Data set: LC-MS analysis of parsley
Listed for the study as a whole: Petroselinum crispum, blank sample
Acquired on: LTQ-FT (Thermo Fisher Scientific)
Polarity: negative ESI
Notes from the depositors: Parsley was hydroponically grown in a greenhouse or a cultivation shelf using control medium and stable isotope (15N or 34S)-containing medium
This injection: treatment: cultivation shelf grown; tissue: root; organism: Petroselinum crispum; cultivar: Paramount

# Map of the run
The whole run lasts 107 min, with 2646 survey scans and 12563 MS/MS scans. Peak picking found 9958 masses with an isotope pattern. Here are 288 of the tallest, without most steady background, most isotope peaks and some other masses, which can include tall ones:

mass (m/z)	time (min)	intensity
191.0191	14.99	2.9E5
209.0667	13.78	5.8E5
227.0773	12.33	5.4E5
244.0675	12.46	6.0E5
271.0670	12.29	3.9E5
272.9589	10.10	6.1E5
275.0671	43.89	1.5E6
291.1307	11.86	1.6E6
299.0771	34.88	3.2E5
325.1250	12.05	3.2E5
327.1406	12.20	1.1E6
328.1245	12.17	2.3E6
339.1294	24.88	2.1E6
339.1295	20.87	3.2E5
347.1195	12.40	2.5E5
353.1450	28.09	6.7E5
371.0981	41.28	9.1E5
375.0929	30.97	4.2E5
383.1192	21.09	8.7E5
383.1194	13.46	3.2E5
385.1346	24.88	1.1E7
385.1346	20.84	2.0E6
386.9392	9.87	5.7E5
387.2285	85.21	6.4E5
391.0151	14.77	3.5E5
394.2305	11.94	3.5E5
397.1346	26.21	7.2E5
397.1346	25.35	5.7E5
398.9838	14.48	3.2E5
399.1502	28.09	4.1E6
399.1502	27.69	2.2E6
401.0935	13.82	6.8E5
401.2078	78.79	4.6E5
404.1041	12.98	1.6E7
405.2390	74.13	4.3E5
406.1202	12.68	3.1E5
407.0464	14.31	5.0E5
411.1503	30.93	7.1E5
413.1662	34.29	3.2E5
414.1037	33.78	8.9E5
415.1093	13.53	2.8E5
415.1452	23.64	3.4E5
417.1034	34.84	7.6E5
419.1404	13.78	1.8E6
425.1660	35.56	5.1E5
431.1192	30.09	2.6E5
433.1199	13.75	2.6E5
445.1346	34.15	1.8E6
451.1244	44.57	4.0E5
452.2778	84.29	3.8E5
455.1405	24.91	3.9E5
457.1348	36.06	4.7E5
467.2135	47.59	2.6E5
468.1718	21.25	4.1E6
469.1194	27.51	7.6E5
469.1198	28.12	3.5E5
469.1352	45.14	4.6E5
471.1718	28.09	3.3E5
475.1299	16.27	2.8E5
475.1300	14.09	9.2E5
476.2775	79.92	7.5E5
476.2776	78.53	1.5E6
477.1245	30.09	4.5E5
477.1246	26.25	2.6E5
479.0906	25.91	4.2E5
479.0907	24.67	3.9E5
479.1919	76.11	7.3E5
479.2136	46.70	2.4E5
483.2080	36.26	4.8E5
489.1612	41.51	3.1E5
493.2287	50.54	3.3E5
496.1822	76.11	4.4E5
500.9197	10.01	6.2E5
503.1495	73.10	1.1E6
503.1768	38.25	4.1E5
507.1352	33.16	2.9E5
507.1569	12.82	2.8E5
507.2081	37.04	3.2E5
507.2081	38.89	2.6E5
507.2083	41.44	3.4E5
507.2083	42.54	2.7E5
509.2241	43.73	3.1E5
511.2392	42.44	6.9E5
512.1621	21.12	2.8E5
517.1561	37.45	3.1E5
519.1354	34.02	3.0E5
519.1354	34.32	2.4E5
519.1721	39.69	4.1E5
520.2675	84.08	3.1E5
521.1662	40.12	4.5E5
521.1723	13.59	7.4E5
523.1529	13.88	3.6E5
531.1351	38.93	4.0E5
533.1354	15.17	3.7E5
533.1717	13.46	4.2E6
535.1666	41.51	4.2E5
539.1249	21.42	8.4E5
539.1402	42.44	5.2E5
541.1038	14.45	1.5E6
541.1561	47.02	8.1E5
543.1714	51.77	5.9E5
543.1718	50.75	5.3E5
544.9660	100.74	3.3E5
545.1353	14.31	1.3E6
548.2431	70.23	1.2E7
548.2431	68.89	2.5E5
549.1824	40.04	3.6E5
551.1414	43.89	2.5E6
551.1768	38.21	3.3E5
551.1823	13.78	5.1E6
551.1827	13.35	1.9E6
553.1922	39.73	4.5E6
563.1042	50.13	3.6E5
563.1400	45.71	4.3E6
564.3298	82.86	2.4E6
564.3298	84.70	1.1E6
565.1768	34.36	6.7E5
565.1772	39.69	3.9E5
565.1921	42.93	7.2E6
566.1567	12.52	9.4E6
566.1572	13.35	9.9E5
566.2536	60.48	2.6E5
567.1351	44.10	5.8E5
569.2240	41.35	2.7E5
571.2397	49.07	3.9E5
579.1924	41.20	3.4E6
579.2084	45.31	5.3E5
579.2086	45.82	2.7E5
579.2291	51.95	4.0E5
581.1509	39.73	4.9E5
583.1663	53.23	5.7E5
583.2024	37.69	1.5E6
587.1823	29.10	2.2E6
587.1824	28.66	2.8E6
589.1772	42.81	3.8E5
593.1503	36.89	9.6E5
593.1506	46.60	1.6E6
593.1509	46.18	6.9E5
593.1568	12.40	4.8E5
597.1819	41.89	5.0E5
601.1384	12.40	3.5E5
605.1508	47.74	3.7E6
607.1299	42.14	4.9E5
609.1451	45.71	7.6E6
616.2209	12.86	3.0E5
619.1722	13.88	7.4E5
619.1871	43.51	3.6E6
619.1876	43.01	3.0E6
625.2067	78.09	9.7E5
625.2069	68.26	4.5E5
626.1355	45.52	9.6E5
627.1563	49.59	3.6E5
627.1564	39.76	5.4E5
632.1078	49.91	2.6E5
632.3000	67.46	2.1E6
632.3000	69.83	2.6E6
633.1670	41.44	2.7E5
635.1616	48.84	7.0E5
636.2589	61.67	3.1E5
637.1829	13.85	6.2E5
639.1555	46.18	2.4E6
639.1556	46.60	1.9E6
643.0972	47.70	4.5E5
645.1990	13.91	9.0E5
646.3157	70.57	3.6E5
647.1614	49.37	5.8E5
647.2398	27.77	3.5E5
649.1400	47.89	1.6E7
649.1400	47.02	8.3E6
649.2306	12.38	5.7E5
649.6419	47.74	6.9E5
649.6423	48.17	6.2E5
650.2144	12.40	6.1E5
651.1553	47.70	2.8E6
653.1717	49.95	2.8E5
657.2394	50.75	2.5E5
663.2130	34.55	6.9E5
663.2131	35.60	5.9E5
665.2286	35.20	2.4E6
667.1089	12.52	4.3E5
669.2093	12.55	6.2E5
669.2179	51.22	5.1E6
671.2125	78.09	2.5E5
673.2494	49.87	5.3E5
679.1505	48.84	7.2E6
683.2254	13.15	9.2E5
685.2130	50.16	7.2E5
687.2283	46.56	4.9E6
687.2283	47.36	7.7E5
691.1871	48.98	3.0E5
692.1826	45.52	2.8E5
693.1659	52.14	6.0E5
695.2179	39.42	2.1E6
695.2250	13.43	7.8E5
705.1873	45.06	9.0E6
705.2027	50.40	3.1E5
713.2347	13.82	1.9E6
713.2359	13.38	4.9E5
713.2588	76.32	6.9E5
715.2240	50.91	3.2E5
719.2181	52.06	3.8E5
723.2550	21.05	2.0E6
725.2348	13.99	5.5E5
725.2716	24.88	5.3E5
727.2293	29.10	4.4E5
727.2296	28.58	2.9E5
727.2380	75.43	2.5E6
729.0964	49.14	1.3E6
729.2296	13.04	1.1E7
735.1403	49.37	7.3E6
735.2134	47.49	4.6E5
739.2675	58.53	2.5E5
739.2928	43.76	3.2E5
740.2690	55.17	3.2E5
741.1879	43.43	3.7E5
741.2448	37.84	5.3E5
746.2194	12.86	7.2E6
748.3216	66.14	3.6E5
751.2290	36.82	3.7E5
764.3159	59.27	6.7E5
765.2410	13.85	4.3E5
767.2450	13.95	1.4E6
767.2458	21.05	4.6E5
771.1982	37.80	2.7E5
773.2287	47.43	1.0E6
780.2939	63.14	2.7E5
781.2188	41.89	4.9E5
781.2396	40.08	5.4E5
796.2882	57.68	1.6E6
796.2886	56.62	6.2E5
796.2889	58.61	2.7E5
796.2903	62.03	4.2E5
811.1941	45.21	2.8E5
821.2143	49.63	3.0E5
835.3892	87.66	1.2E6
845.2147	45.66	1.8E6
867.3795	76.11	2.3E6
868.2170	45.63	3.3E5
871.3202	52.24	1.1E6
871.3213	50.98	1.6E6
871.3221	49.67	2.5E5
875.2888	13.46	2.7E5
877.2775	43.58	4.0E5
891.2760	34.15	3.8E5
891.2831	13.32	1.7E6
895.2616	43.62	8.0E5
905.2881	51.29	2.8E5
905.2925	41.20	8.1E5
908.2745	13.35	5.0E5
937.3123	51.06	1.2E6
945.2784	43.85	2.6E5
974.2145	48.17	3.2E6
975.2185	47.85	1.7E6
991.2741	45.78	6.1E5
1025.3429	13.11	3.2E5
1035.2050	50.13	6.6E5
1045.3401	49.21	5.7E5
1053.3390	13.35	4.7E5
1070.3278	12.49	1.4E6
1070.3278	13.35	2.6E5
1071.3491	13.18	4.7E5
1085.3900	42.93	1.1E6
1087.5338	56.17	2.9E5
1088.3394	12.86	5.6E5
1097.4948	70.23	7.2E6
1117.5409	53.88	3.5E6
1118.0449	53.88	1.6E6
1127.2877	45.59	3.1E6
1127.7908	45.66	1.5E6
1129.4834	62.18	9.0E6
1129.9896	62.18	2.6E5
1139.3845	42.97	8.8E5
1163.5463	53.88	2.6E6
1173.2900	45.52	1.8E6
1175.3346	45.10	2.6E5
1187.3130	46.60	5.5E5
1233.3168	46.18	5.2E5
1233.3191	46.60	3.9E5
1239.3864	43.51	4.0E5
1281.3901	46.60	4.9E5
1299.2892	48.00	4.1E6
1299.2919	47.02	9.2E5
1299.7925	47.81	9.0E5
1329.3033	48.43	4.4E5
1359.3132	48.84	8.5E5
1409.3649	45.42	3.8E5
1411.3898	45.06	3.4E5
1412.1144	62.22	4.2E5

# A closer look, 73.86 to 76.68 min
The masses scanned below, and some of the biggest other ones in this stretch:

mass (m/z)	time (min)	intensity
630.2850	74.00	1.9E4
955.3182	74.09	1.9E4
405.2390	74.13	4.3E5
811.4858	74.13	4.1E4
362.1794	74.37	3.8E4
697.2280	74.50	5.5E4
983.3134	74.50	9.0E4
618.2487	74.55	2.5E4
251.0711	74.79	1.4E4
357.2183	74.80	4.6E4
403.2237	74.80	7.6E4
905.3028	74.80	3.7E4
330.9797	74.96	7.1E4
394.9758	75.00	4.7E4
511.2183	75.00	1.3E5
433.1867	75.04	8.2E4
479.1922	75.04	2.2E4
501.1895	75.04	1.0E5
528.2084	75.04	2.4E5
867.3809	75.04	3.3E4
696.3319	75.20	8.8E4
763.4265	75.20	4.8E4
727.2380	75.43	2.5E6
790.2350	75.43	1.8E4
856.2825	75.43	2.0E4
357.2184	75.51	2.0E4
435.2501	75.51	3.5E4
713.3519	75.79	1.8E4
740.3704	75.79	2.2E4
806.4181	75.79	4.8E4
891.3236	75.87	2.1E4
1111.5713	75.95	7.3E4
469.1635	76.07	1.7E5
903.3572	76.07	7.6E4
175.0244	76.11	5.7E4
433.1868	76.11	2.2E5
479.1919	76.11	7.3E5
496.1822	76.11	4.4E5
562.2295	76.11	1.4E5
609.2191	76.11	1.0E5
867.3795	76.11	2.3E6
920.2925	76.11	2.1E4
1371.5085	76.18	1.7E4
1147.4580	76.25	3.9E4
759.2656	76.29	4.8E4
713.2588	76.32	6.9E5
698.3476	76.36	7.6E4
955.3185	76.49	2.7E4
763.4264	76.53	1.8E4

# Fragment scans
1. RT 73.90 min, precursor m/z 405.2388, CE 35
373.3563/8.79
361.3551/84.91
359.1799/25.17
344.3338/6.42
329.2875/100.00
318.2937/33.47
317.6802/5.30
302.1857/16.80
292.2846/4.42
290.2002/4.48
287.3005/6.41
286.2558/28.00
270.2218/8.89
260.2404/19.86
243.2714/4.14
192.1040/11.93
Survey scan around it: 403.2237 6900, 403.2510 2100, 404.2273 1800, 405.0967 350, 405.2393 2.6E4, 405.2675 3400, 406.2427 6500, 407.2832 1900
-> Composition C22H33N2O5-; not identified further. This scan alone may not settle the call. Some main peaks are unassigned, so the spectrum may be mixed.

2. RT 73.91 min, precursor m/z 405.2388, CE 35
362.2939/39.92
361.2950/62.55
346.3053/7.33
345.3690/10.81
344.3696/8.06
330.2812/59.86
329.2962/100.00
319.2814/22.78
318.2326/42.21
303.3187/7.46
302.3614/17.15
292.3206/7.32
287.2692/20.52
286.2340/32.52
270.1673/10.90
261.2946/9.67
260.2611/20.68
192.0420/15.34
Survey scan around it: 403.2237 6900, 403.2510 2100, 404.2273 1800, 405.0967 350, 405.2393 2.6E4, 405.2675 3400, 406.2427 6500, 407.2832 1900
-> Composition C22H33N2O5-; not identified further. This scan alone may not settle the call. Some main peaks are unassigned, so the spectrum may be mixed.

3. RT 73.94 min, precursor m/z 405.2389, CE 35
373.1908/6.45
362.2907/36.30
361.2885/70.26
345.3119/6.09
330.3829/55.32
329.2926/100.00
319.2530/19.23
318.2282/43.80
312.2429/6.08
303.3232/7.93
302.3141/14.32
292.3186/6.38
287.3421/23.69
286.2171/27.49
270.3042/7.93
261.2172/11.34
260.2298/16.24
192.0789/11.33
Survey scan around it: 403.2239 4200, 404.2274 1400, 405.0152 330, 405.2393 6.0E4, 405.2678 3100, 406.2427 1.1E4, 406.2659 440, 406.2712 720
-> Composition C22H33N2O5-; not identified further. This scan alone may not settle the call. Some main peaks are unassigned, so the spectrum may be mixed.

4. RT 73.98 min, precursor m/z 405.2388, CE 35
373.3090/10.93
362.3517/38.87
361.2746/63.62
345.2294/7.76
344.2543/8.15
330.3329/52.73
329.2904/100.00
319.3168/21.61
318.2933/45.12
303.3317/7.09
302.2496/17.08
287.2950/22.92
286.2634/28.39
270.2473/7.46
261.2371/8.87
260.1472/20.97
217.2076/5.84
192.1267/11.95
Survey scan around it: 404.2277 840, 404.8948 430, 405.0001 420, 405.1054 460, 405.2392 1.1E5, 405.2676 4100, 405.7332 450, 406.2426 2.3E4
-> Composition C22H33N2O5-; not identified further. This scan alone may not settle the call. Some main peaks are unassigned, so the spectrum may be mixed.

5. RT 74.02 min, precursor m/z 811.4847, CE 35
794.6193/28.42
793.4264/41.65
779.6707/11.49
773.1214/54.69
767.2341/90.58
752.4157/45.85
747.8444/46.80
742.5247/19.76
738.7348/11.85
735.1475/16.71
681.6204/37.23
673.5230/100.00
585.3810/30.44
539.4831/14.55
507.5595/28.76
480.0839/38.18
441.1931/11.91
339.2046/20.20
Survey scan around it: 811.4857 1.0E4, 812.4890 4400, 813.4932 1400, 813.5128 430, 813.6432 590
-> Ion formula probably C43H71O14-. Some main peaks are unassigned, so the spectrum may be mixed.

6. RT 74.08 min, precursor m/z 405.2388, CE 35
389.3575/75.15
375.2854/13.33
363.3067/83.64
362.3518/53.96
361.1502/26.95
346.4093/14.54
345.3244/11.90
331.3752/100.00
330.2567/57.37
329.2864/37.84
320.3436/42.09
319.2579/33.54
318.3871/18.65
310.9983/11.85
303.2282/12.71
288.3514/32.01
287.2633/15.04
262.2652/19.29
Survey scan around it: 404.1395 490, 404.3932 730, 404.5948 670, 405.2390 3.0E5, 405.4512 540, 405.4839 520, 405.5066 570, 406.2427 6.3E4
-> Composition C22H33N2O5-; not identified further. This scan alone may not settle the call. Some main peaks are unassigned, so the spectrum may be mixed.

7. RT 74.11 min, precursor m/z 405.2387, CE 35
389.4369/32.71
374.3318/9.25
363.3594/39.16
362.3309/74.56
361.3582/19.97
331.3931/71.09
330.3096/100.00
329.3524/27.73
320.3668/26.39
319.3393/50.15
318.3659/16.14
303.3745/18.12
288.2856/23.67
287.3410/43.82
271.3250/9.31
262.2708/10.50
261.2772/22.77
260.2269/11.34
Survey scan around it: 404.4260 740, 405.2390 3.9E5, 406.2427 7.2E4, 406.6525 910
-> Composition C22H33N2O5-; not identified further. This scan alone may not settle the call. Some main peaks are unassigned, so the spectrum may be mixed.

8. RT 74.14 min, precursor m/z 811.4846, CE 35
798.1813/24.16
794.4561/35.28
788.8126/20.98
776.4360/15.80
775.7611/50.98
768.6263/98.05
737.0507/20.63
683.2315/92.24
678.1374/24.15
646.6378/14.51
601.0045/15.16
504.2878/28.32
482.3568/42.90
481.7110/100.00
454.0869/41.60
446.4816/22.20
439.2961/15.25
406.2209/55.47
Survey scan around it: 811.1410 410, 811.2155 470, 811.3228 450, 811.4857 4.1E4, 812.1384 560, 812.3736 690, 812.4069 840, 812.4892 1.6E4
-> Losses from the precursor: NH3 to 794.4561. Formula: undetermined. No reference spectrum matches.

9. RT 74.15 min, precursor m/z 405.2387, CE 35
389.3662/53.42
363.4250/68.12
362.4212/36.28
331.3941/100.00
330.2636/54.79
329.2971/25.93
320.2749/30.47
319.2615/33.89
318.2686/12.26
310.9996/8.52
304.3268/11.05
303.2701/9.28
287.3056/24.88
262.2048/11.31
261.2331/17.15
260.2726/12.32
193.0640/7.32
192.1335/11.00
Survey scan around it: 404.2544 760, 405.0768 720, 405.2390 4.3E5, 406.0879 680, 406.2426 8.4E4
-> Composition C22H33N2O5-; not identified further. This scan alone may not settle the call. Some main peaks are unassigned, so the spectrum may be mixed.

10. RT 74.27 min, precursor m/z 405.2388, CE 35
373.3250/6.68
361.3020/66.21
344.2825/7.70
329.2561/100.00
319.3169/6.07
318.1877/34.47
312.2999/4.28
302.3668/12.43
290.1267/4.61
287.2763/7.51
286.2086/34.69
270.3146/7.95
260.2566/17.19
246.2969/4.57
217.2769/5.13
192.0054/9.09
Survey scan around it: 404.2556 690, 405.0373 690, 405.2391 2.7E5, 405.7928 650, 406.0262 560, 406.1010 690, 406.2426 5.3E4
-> Composition C22H33N2O5-; not identified further. This scan alone may not settle the call. Some main peaks are unassigned, so the spectrum may be mixed.

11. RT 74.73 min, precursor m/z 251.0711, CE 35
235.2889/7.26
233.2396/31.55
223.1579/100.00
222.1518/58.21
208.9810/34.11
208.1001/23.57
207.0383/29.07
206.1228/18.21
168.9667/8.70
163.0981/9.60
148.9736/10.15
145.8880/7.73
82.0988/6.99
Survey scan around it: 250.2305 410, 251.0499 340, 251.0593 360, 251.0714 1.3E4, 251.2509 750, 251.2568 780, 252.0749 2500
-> Composition C16H11O3-; not identified further. This scan alone may not settle the call.

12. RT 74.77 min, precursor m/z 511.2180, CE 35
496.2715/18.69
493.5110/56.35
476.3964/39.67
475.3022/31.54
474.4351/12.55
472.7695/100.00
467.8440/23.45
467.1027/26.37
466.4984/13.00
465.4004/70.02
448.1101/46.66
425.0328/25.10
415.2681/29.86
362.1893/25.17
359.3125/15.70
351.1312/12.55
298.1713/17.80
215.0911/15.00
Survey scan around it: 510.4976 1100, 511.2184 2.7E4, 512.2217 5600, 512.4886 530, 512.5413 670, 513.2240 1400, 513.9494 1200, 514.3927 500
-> Ion formula probably C25H35O11-. Some main peaks are unassigned, so the spectrum may be mixed.

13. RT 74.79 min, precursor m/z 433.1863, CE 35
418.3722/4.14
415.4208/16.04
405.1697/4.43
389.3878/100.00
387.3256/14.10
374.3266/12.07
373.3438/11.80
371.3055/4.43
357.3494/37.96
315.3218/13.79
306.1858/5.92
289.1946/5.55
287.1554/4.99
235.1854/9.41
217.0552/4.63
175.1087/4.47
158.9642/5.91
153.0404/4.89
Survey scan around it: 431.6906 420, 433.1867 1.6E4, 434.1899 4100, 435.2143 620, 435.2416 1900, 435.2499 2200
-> Ion formula probably C23H29O8-. Some main peaks are unassigned, so the spectrum may be mixed.

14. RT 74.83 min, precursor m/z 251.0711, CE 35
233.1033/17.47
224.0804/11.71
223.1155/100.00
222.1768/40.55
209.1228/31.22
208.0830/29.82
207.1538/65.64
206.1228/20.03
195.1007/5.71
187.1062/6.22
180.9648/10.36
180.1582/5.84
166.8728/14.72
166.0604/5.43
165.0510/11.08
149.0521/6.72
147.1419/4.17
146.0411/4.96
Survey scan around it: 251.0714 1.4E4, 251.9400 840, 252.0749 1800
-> Composition C16H11O3-; not identified further. This scan alone may not settle the call.

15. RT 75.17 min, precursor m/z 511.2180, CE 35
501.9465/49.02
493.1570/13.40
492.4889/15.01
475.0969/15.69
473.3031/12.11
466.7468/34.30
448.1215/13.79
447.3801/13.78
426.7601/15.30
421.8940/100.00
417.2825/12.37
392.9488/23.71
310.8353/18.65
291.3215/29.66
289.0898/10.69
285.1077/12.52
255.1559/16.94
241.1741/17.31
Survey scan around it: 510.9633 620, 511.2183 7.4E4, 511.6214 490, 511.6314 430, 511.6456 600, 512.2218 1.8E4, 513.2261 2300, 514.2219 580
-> Ion formula probably C25H35O11-. Some main peaks are unassigned, so the spectrum may be mixed.

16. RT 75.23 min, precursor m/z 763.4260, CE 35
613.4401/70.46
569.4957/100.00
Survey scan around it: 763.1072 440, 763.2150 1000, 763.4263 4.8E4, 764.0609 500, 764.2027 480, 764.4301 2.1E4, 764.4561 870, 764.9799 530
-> Ion formula probably C41H63O13-. This scan alone may not settle the call. Some main peaks are unassigned, so the spectrum may be mixed.

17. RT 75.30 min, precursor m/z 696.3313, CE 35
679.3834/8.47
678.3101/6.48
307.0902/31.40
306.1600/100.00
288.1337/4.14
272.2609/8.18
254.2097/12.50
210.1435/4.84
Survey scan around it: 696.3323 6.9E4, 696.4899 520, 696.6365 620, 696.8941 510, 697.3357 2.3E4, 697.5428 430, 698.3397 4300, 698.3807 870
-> Formula C38H44FN7O5 ([M-H]-), rings plus double bonds: 20. No structure assigned.
Assigned peaks: 307.0902 = C18H12FN2O2-; 254.2097 = C11H24N7-

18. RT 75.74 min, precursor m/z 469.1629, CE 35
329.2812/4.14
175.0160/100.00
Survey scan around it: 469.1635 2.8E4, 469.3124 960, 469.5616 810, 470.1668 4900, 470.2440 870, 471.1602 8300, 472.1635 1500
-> Ion formula probably C23H30ClO8-. This ion alone may not settle the call. (p = 0.67).
Assigned peaks: 175.0160 = C7H8ClO3-

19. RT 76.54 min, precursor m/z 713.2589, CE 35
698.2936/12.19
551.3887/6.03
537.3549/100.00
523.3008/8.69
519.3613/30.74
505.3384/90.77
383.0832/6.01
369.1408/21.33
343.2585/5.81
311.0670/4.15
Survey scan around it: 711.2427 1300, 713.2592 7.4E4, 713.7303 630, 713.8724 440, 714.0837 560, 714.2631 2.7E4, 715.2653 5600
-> Composition C40H41O12-; not identified further. This scan alone may not settle the call. Some main peaks are unassigned, so the spectrum may be mixed.

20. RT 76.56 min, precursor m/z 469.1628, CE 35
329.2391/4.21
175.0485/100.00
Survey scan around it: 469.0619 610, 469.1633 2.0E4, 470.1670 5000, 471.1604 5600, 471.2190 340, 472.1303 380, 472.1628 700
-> Tentative formulas, best first: C24H25N2O8-, score 0.09. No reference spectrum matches.

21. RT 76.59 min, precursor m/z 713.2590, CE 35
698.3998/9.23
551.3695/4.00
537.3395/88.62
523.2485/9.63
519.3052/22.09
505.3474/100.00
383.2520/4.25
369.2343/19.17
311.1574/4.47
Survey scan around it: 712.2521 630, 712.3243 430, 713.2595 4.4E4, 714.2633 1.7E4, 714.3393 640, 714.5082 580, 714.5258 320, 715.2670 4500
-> Composition C40H41O12-; not identified further. This scan alone may not settle the call. Some main peaks are unassigned, so the spectrum may be mixed.

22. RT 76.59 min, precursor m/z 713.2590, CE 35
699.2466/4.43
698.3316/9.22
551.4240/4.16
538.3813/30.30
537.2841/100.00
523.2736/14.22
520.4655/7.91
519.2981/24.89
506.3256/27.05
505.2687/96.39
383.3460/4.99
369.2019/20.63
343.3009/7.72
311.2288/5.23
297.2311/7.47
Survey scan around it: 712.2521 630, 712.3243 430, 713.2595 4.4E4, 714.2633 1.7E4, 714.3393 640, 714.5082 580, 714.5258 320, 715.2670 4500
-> Composition C40H41O12-; not identified further. This scan alone may not settle the call. Some main peaks are unassigned, so the spectrum may be mixed.

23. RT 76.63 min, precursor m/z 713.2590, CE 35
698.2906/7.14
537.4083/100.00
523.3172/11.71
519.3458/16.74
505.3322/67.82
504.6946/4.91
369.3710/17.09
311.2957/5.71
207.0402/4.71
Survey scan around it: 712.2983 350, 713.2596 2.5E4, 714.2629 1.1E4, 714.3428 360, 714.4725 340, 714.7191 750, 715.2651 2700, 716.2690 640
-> Composition C40H41O12-; not identified further. This scan alone may not settle the call. Some main peaks are unassigned, so the spectrum may be mixed.

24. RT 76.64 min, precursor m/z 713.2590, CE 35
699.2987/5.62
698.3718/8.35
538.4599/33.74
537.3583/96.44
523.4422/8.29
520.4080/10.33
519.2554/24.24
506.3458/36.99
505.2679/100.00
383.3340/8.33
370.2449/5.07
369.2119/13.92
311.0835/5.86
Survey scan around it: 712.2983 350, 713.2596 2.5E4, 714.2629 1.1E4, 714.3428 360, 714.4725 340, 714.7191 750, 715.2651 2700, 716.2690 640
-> Composition C40H41O12-; not identified further. This scan alone may not settle the call. Some main peaks are unassigned, so the spectrum may be mixed.

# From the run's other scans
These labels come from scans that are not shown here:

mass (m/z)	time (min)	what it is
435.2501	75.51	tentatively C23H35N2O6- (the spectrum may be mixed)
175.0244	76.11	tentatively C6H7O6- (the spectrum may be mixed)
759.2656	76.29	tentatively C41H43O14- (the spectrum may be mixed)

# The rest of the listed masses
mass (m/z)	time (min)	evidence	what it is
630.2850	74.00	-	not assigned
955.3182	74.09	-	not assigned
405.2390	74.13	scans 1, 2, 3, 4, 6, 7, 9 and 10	probably C22H33N2O5- (the spectrum may be mixed)
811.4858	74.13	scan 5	tentatively C43H71O14- (the spectrum may be mixed)
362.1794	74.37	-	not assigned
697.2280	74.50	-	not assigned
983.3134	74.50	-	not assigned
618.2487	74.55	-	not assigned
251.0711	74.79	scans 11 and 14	probably C16H11O3-
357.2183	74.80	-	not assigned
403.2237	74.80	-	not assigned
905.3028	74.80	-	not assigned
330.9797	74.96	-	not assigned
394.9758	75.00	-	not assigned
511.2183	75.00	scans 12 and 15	tentatively C25H35O11- (the spectrum may be mixed), which with 501.1895 and 528.2084 fits [M+HCOO]- of C24H34O9
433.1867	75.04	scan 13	tentatively C23H29O8- (the spectrum may be mixed), which with 479.1922 and 867.3809 fits [M-H]- of C23H30O8
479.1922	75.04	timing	probably [M+HCOO]- of the molecule that gives 433.1867 (tentatively C23H30O8)
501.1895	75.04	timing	probably [M+Cl]- of the molecule that gives 511.2183 (tentatively C24H34O9)
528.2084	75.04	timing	probably [M+NO3]- of the molecule that gives 511.2183 (tentatively C24H34O9)
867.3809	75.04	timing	probably [2M-H]- of the molecule that gives 433.1867 (tentatively C23H30O8)
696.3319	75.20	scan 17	probably C38H44FN7O5 [M-H]-
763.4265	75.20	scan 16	tentatively C41H63O13- (the spectrum may be mixed)
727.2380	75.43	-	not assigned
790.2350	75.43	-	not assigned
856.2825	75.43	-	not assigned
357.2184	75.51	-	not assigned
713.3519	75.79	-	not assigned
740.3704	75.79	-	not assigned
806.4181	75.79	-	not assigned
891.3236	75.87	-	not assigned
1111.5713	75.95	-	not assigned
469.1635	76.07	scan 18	tentatively C23H30ClO8-, which with 433.1868, 479.1919 and 496.1822 fits [M+Cl]- of C23H30O8
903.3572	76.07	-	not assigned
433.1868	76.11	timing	probably [M-H]- of the molecule that gives 469.1635 (tentatively C23H30O8)
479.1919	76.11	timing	probably [M+HCOO]- of the molecule that gives 469.1635 (tentatively C23H30O8)
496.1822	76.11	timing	probably [M+NO3]- of the molecule that gives 469.1635 (tentatively C23H30O8)
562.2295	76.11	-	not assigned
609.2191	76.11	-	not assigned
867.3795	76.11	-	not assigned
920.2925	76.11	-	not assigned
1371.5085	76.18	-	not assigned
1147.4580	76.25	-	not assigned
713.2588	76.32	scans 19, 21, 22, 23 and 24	probably C40H41O12- (the spectrum may be mixed)
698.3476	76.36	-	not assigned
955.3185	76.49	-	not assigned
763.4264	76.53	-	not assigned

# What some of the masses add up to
- At 75.00 min, 3 masses probably come from one molecule, C24H34O9: 511.2183 [M+HCOO]-, 501.1895 [M+Cl]- and 528.2084 [M+NO3]-.
- At 75.04 min, 3 masses probably come from one molecule, C23H30O8: 433.1867 [M-H]-, 479.1922 [M+HCOO]- and 867.3809 [2M-H]-.
- At 76.07 min, 4 masses probably come from one molecule, C23H30O8: 469.1635 [M+Cl]-, 433.1868 [M-H]-, 479.1919 [M+HCOO]- and 496.1822 [M+NO3]-.